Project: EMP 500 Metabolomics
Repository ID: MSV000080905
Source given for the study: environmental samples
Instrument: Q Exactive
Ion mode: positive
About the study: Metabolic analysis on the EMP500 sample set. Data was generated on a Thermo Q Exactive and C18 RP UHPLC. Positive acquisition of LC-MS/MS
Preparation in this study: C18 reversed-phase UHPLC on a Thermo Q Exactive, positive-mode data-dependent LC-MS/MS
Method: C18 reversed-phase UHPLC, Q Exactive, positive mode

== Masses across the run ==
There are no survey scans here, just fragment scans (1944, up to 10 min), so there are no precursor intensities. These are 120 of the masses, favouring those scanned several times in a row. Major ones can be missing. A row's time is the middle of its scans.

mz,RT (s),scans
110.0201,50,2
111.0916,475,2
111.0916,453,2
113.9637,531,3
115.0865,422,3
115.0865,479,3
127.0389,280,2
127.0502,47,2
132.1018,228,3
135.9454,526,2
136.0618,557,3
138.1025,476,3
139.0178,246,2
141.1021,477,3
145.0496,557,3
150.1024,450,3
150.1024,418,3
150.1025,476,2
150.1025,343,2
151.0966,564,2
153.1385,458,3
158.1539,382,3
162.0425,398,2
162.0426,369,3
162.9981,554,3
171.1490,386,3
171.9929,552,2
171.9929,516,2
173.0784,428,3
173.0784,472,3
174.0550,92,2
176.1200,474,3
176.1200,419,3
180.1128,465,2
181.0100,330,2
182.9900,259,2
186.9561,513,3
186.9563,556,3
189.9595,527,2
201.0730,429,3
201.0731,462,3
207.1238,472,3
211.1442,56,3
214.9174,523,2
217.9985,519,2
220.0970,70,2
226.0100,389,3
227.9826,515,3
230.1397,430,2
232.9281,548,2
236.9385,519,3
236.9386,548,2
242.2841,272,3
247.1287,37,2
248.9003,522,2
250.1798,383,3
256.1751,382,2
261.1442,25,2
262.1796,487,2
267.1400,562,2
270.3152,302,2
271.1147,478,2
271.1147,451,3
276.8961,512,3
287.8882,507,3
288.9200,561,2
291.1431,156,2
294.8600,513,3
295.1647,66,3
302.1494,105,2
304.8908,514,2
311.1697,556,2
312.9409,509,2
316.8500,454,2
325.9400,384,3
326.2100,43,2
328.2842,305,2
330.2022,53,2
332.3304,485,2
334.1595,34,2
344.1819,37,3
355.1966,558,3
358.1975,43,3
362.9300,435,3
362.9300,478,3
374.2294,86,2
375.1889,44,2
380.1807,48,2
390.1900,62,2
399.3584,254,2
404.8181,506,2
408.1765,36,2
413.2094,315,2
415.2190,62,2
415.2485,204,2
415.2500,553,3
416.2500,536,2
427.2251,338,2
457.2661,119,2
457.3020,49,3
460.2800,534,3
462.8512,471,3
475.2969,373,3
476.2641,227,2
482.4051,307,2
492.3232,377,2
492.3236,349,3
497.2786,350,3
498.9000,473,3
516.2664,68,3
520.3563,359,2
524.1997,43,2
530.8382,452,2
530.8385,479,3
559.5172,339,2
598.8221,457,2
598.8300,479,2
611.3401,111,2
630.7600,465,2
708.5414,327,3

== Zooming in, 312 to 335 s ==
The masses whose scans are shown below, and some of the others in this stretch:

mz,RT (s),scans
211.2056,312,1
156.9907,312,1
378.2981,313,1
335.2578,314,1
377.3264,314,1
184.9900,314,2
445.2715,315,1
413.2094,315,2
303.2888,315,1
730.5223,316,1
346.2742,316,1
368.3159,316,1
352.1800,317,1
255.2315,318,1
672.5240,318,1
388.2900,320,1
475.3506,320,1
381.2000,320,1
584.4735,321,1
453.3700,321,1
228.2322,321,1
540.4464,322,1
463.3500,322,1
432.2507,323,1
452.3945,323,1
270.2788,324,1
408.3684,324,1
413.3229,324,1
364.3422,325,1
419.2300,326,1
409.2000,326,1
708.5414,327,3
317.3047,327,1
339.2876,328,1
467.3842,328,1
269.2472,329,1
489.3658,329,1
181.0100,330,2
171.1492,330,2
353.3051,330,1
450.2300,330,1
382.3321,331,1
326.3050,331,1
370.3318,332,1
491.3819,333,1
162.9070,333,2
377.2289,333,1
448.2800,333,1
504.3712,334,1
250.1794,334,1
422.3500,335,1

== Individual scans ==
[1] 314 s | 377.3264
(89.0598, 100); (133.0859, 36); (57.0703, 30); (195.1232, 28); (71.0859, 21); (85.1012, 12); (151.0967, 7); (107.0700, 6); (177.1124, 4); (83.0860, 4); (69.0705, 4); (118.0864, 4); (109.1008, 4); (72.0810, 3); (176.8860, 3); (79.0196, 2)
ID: Composition C21H45O5+; not identified further. Estimated probability 1.00.
Peak formulas, by exact mass: 195.1232 C8H19O5+; 151.0967 C6H15O4+; 107.0700 C4H11O3+; 85.1012 C6H13+; 71.0859 C5H11+; 57.0703 C4H9+

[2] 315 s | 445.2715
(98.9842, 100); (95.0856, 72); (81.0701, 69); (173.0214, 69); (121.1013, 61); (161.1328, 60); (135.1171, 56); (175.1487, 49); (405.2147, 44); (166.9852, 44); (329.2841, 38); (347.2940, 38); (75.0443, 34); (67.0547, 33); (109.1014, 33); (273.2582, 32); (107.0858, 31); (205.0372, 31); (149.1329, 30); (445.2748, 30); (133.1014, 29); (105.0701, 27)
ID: Tentative composition C28H38NaO3+. This ion alone may not settle the call. Estimated probability 0.62.
Peak formulas, by exact mass: 445.2748 C28H38NaO3+ precursor; 273.2582 C20H33+; 175.1487 C13H19+; 173.0214 C8H6NaO3+; 161.1328 C12H17+; 149.1329 C11H17+; 135.1171 C10H15+; 133.1014 C10H13+; 121.1013 C9H13+; 109.1014 C8H13+; 107.0858 C8H11+; 105.0701 C8H9+; 95.0856 C7H11+; 81.0701 C6H9+; 75.0443 C3H7O2+; 67.0547 C5H7+

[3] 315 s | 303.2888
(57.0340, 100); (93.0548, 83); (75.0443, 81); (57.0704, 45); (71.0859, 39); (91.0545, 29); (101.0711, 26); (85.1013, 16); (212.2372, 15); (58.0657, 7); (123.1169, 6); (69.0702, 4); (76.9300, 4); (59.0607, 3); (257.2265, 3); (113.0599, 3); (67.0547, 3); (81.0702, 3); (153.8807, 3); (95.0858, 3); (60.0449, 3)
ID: Tentatively the lipid MG O-15:0 (C18H38O3, [M+H]+). Estimated probability 0.53.
Peak formulas, by exact mass: 123.1169 C9H15+; 93.0548 C3H9O3+; 85.1013 C6H13+; 75.0443 C3H7O2+; 71.0859 C5H11+; 69.0702 C5H9+; 57.0704 C4H9+; 57.0340 C3H5O+

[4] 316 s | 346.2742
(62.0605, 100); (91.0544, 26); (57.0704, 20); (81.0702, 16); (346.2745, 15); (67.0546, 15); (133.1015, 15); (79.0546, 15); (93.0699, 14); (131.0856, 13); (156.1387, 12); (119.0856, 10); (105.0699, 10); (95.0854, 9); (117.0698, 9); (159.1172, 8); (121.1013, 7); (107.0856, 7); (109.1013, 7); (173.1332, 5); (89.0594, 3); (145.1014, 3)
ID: N-acylethanolamine; NAE 20:5; C22H35NO2; [M+H]+.
Peak formulas, by exact mass: 346.2745 C22H36NO2+ precursor; 173.1332 C13H17+; 159.1172 C12H15+; 156.1387 C9H18NO+; 133.1015 C10H13+; 131.0856 C10H11+; 121.1013 C9H13+; 119.0856 C9H11+; 117.0698 C9H9+; 109.1013 C8H13+; 107.0856 C8H11+; 105.0699 C8H9+; 95.0854 C7H11+; 93.0699 C7H9+; 91.0544 C7H7+; 81.0702 C6H9+; 79.0546 C6H7+; 67.0546 C5H7+; 62.0605 C2H8NO+; 57.0704 C4H9+

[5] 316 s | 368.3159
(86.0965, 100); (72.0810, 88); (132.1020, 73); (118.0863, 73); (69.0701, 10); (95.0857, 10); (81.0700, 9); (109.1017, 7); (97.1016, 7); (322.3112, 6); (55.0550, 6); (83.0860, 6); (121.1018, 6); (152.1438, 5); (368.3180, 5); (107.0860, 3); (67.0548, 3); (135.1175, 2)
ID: Tentatively the lipid FA 16:1 amide of leucine (C22H41NO3, [M+H]+). Estimated probability 0.67.
Peak formulas, by exact mass: 368.3180 C22H42NO3+ precursor; 322.3112 C21H40NO+; 152.1438 C10H18N+; 132.1020 C6H14NO2+; 121.1018 C9H13+; 118.0863 C5H12NO2+; 109.1017 C8H13+; 97.1016 C7H13+; 95.0857 C7H11+; 86.0965 C5H12N+; 83.0860 C6H11+; 81.0700 C6H9+; 72.0810 C4H10N+; 69.0701 C5H9+; 55.0550 C4H7+

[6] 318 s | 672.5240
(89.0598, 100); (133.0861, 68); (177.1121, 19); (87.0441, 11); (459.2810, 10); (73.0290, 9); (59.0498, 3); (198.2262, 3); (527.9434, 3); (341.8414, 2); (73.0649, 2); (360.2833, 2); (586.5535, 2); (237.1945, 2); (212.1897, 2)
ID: C34H74NO11+; most likely C34H70O11 as [M+NH4]+. No structure assigned. Estimated probability 0.91. Class: Organooxygen compounds.
Peak formulas, by exact mass: 459.2810 C20H43O11+; 177.1121 C8H17O4+; 133.0861 C6H13O3+; 89.0598 C4H9O2+; 87.0441 C4H7O2+; 73.0290 C3H5O2+
Chance of each structure for C34H70O11 [M+NH4]+: 28% CCCCCCCCCCCCCCOCCOCCOCCOCCOCCOCCOCCOCCOCCOCCO; 5% CCCCCCCCCCCCC(C)OCCOCCOCCOCCOCCOCCOCCOCCOCCOCCO (in silico); 67% something else

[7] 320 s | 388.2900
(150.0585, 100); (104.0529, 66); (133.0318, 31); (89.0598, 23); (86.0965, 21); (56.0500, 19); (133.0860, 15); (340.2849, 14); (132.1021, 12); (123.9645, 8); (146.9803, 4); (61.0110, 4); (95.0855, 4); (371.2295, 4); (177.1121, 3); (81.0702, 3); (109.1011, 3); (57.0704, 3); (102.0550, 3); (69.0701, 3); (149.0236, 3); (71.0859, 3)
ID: C21H41NO3S, [M+H]+: Met-C16:0 or an isomer (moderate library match). CCCCCCCCCCCCCCCC(=O)NC(CCSC)C(=O)O Chain isomers are possible.
Peak formulas, by exact mass: 340.2849 C20H38NO3+; 150.0585 C5H12NO2S+; 133.0318 C5H9O2S+; 109.1011 C8H13+; 104.0529 C4H10NS+; 102.0550 C4H8NO2+; 95.0855 C7H11+; 81.0702 C6H9+; 71.0859 C5H11+; 69.0701 C5H9+; 61.0110 C2H5S+; 57.0704 C4H9+; 56.0500 C3H6N+

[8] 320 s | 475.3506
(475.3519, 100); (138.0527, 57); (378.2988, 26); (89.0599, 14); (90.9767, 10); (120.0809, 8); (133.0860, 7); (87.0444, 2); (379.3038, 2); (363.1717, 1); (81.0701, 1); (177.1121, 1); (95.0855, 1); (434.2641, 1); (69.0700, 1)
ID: C26H48N2NaO4+; most likely C26H48N2O4 as [M+Na]+. No structure assigned. Estimated probability 0.98. Class: Carboxylic acids and derivatives.
Peak formulas, by exact mass: 475.3519 C26H48N2NaO4+ precursor; 138.0527 C5H9NNaO2+; 120.0809 C8H10N+
Chance of each structure for C26H48N2O4 [M+Na]+: 11% CCCCCCCCCCCCCCCCCC(=O)NC(C)C(=O)N1CCCC1C(=O)O (in silico); 5% CCCCCCCCCCCCCCCC(=O)NC(C(=O)N1CCCC1C(=O)O)C(C)C (in silico); 84% something else

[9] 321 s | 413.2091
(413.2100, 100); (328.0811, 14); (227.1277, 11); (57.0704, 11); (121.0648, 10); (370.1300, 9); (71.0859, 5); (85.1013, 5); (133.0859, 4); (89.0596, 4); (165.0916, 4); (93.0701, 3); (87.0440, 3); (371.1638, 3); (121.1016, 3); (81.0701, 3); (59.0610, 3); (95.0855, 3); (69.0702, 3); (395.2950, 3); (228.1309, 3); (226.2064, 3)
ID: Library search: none. No formula scored well. Low-mass fragments fit 165.0916 C10H13O2+, 133.0859 C6H13O3+, 121.1016 C9H13+, 121.0648 C8H9O+, 95.0855 C7H11+, 93.0701 C7H9+, 89.0596 C4H9O2+, 87.0440 C4H7O2+, 85.1013 C6H13+, 81.0701 C6H9+, 71.0859 C5H11+, 69.0702 C5H9+, 59.0610 C2H7N2+, 57.0704 C4H9+.

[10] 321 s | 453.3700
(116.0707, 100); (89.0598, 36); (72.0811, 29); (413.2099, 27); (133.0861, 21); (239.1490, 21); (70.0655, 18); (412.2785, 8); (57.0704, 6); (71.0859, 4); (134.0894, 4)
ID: Appears at about the same time as scan 8, and the two masses fit one molecule, C26H48N2O4, as [M+Na]+ there and [M+H]+ here. The ion is then C26H49N2O4+.
Peak formulas, by exact mass: 116.0707 C5H10NO2+; 72.0811 C4H10N+; 71.0859 C5H11+; 70.0655 C4H8N+; 57.0704 C4H9+

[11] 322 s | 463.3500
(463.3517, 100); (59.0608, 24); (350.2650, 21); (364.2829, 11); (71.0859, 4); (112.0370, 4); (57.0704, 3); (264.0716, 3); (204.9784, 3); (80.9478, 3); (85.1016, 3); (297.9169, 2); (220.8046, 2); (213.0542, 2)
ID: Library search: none. No formula scored well. Low-mass fragments fit 85.1016 C6H13+, 71.0859 C5H11+, 59.0608 C2H7N2+, 57.0704 C4H9+.

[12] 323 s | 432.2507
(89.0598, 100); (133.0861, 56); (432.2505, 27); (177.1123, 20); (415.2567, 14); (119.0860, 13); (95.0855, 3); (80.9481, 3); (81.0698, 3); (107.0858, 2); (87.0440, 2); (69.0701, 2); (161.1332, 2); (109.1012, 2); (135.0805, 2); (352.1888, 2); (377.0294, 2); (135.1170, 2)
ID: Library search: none. Formula candidates: C21H39NO6P+, score 0.22. Low-mass fragments fit 133.0861 C6H13O3+, 119.0860 C9H11+, 89.0598 C4H9O2+.

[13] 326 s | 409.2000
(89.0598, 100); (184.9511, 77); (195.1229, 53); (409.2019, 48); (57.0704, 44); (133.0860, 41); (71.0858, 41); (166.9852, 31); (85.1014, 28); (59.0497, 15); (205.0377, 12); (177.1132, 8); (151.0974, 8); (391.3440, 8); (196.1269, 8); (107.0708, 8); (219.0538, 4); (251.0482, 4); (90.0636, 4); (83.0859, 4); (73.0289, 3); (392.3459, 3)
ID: Tentative composition C18H37N2O2S3+. This scan alone may not settle the call. Estimated probability 0.57.
Peak formulas, by exact mass: 409.2019 C18H37N2O2S3+ precursor; 166.9852 C7H5NS2+•; 85.1014 C6H13+; 71.0858 C5H11+; 59.0497 C3H7O+; 57.0704 C4H9+
Chance of each structure for C18H36N2O2S3 [M+H]+: 34% S-(dibutylcarbamoyldisulfanyl) N,N-dibutylcarbamothioate, CCCCN(CCCC)C(=O)SSSC(=O)N(CCCC)CCCC; 66% something else

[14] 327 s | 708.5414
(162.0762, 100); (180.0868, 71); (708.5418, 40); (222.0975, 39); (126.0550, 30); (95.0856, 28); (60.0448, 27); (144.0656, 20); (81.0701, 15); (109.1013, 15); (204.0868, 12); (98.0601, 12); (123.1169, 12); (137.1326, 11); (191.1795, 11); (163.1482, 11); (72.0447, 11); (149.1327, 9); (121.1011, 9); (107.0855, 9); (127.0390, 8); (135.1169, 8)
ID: [M+H]+ of C41H73NO8. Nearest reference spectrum Bacteriohopanetetrol carbapseudopentose ether, CC(CCC(O)C(O)C(O)COC1C(N)C(O)C(O)C1(O)CO)C1CCC2(C)C1CCC1(C)C2CCC2C3(C)CCCC(C)(C)C3CCC21C; the fit is partial, so an isomer is as likely. Class: Lipids and lipid-like molecules / Prenol lipids.
Peak formulas, by exact mass: 708.5418 C41H74NO8+ precursor; 222.0975 C8H16NO6+; 204.0868 C8H14NO5+; 191.1795 C14H23+; 180.0868 C6H14NO5+; 163.1482 C12H19+; 162.0762 C6H12NO4+; 149.1327 C11H17+; 144.0656 C6H10NO3+; 137.1326 C10H17+; 126.0550 C6H8NO2+; 123.1169 C9H15+; 109.1013 C8H13+; 95.0856 C7H11+; 81.0701 C6H9+

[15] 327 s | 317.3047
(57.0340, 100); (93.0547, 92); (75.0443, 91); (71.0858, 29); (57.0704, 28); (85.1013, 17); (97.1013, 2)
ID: [M+H]+ of C19H40O3. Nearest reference: MG O-16:0; the fit is partial. Branching and the place of the chain on the backbone are not determined. Compound class: ether monoacylglycerol.
Peak formulas, by exact mass: 97.1013 C7H13+; 93.0547 C3H9O3+; 85.1013 C6H13+; 75.0443 C3H7O2+; 71.0858 C5H11+; 57.0704 C4H9+; 57.0340 C3H5O+

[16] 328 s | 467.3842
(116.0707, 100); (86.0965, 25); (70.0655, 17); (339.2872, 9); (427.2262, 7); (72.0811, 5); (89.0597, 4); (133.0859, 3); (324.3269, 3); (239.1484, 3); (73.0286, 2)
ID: C27H51N2O4+; most likely C27H50N2O4 as [M+H]+. No structure assigned. Estimated probability 0.97. Class: Carboxylic acids and derivatives.
Peak formulas, by exact mass: 116.0707 C5H10NO2+; 86.0965 C5H12N+; 72.0811 C4H10N+; 70.0655 C4H8N+

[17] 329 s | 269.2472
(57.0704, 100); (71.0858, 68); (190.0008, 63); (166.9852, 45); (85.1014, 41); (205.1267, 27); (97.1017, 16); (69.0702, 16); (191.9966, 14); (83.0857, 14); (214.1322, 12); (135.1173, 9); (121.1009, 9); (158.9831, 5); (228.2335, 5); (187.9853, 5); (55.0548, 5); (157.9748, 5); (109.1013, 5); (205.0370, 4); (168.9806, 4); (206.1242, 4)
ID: C17H33O2+; most likely C17H32O2 as [M+H]+. No structure assigned. Estimated probability 0.74.
Peak formulas, by exact mass: 135.1173 C10H15+; 121.1009 C9H13+; 109.1013 C8H13+; 97.1017 C7H13+; 85.1014 C6H13+; 83.0857 C6H11+; 71.0858 C5H11+; 69.0702 C5H9+; 57.0704 C4H9+; 55.0548 C4H7+

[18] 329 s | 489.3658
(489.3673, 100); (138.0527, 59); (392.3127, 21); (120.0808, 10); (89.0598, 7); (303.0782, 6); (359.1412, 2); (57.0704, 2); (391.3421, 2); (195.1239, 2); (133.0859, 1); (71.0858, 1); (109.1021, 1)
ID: Appears at about the same time as scan 16, and the two masses fit one molecule, C27H50N2O4, as [M+H]+ there and [M+Na]+ here. The ion is then C27H50N2NaO4+.
Peak formulas, by exact mass: 489.3673 C27H50N2NaO4+ precursor; 392.3127 C22H43NNaO3+; 138.0527 C5H9NNaO2+; 120.0808 C8H10N+

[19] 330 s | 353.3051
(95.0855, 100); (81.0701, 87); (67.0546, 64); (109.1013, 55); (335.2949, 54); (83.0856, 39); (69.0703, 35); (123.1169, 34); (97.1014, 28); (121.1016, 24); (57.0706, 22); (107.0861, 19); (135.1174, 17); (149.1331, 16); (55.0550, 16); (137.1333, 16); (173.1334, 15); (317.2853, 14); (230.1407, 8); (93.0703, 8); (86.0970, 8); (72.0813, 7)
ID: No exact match. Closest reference: FA 22:1 ([M+H]+ 339.3258), shifted by +13.9793 (+O -H2). Likely C22H40O3, observed as [M+H]+. Reads as CH2 oxidized to a carbonyl. The scaffold is a hypothesis.
Peak formulas, by exact mass: 335.2949 C22H39O2+; 317.2853 C22H37O+; 149.1331 C11H17+; 137.1333 C10H17+; 135.1174 C10H15+; 123.1169 C9H15+; 121.1016 C9H13+; 109.1013 C8H13+; 107.0861 C8H11+; 97.1014 C7H13+; 95.0855 C7H11+; 93.0703 C7H9+; 83.0856 C6H11+; 81.0701 C6H9+; 69.0703 C5H9+; 67.0546 C5H7+; 57.0706 C4H9+; 55.0550 C4H7+

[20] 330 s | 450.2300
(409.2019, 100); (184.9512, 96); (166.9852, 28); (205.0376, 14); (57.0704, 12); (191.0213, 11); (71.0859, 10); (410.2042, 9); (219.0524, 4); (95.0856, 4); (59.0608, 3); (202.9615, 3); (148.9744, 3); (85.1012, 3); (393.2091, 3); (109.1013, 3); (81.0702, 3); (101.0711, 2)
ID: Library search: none. No formula scored well. Low-mass fragments fit 71.0859 C5H11+, 57.0704 C4H9+.

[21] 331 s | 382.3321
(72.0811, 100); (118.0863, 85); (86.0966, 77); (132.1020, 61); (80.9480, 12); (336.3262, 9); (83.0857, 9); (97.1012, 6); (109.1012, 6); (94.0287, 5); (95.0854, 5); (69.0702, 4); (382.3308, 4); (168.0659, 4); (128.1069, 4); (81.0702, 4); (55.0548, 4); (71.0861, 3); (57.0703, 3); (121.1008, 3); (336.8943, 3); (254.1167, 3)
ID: Tentatively the lipid FA 17:1 amide of leucine (C23H43NO3, [M+H]+). Estimated probability 0.59.
Peak formulas, by exact mass: 382.3308 C23H44NO3+ precursor; 336.3262 C22H42NO+; 132.1020 C6H14NO2+; 118.0863 C5H12NO2+; 109.1012 C8H13+; 97.1012 C7H13+; 95.0854 C7H11+; 94.0287 C5H4NO+; 86.0966 C5H12N+; 83.0857 C6H11+; 72.0811 C4H10N+; 69.0702 C5H9+

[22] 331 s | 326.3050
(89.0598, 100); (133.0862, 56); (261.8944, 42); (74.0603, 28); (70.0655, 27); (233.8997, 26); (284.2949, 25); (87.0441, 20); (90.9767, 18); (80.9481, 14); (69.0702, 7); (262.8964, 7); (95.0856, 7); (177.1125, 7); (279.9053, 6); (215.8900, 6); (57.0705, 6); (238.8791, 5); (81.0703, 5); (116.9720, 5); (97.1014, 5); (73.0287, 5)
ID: Composition C20H40NO2+; not identified further. Estimated probability 0.99.
Peak formulas, by exact mass: 284.2949 C18H38NO+; 97.1014 C7H13+; 95.0856 C7H11+; 87.0441 C4H7O2+; 81.0703 C6H9+; 74.0603 C3H8NO+; 73.0287 C3H5O2+; 70.0655 C4H8N+; 69.0702 C5H9+; 57.0705 C4H9+

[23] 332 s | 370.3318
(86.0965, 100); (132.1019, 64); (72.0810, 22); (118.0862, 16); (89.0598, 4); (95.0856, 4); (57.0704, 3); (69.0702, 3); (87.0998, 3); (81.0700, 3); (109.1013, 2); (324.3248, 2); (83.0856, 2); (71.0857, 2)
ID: C22H44NO3+; most likely C22H43NO3 as [M+H]+. No structure assigned. Estimated probability 0.99. Class: Carboxylic acids and derivatives.
Peak formulas, by exact mass: 132.1019 C6H14NO2+; 118.0862 C5H12NO2+; 86.0965 C5H12N+; 72.0810 C4H10N+

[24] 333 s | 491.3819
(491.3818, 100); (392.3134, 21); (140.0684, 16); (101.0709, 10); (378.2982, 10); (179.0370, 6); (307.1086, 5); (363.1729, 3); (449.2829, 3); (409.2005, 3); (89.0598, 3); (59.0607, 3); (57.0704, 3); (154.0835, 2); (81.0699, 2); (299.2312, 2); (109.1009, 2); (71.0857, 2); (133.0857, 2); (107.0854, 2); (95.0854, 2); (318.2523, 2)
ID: Tentative composition C27H52N2NaO4+. Estimated probability 0.86.
Peak formulas, by exact mass: 491.3818 C27H52N2NaO4+ precursor; 392.3134 C22H43NNaO3+; 378.2982 C21H41NNaO3+; 299.2312 C14H32N2NaO3+; 154.0835 C6H13NNaO2+; 140.0684 C5H11NNaO2+; 109.1009 C8H13+; 107.0854 C8H11+; 101.0709 C4H9N2O+; 95.0854 C7H11+; 81.0699 C6H9+; 71.0857 C5H11+; 59.0607 C2H7N2+; 57.0704 C4H9+

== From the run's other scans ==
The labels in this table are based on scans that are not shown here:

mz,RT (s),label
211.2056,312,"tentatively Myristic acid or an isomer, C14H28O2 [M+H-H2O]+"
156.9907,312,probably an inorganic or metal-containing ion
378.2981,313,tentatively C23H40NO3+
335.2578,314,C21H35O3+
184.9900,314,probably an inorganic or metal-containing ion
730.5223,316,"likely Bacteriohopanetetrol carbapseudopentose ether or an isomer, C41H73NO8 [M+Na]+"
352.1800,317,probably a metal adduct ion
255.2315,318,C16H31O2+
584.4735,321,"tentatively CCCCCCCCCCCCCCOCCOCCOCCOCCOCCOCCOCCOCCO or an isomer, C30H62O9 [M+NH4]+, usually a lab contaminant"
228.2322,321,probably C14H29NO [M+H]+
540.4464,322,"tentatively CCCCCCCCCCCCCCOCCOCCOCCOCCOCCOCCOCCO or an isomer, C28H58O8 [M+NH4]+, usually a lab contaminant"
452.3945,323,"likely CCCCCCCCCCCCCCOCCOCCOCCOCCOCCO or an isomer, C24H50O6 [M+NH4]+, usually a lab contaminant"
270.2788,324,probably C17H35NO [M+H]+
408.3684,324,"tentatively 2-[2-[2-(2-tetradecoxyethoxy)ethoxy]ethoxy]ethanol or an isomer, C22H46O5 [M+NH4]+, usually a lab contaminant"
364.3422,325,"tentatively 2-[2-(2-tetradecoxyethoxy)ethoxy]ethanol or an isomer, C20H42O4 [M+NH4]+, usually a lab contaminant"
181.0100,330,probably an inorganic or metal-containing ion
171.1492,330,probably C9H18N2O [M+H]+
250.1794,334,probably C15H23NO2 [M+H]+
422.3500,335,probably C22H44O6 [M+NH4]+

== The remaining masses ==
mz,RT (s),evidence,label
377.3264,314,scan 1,C21H45O5+
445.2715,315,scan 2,tentatively C28H38NaO3+
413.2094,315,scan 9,no label
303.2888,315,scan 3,"tentatively MG O-15:0, C18H38O3 [M+H]+"
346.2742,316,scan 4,"NAE 20:5, C22H35NO2 [M+H]+"
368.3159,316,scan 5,"tentatively FA 16:1 amide of leucine, C22H41NO3 [M+H]+"
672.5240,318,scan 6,probably C34H70O11 [M+NH4]+
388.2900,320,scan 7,"tentatively Met-C16:0 or an isomer, C21H41NO3S [M+H]+"
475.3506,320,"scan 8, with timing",probably [M+Na]+ of the molecule that gives 453.3700 (C26H48N2O4)
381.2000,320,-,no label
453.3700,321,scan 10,probably C26H48N2O4 [M+H]+
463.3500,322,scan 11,no label
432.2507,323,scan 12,no label
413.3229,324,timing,"probably [M+Na]+ of the molecule that gives 408.3684 (C22H46O5), usually a lab contaminant"
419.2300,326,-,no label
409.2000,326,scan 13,tentatively C18H37N2O2S3+
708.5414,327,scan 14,"tentatively Bacteriohopanetetrol carbapseudopentose ether or an isomer, C41H73NO8 [M+H]+"
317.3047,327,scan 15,"tentatively MG O-16:0 or an isomer, C19H40O3 [M+H]+"
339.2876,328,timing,probably [M+Na]+ of the molecule that gives 317.3047 (tentatively MG O-16:0 or an isomer)
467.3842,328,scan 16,probably C27H50N2O4 [M+H]+
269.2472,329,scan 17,probably C17H32O2 [M+H]+
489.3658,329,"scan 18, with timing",probably [M+Na]+ of the molecule that gives 467.3842 (C27H50N2O4)
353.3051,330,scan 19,probably C22H40O3 [M+H]+
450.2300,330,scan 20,no label
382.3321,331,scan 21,"tentatively FA 17:1 amide of leucine, C23H43NO3 [M+H]+"
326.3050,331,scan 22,C20H40NO2+
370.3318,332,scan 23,probably C22H43NO3 [M+H]+
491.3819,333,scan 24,tentatively C27H52N2NaO4+
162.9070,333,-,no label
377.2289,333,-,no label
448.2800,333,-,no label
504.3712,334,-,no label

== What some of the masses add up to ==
- At 321 s, 2 masses probably come from one molecule, C26H48N2O4: 453.3700 [M+H]+ and 475.3506 [M+Na]+.
- At 324 s, 2 masses probably come from one molecule, tentatively 2-[2-[2-(2-tetradecoxyethoxy)ethoxy]ethoxy]ethanol or an isomer (C22H46O5), usually a lab contaminant: 408.3684 [M+NH4]+ and 413.3229 [M+Na]+.
- At 327 s, 2 masses probably come from one molecule, tentatively MG O-16:0 or an isomer (C19H40O3): 317.3047 [M+H]+ and 339.2876 [M+Na]+.
- At 328 s, 2 masses probably come from one molecule, C27H50N2O4: 467.3842 [M+H]+ and 489.3658 [M+Na]+.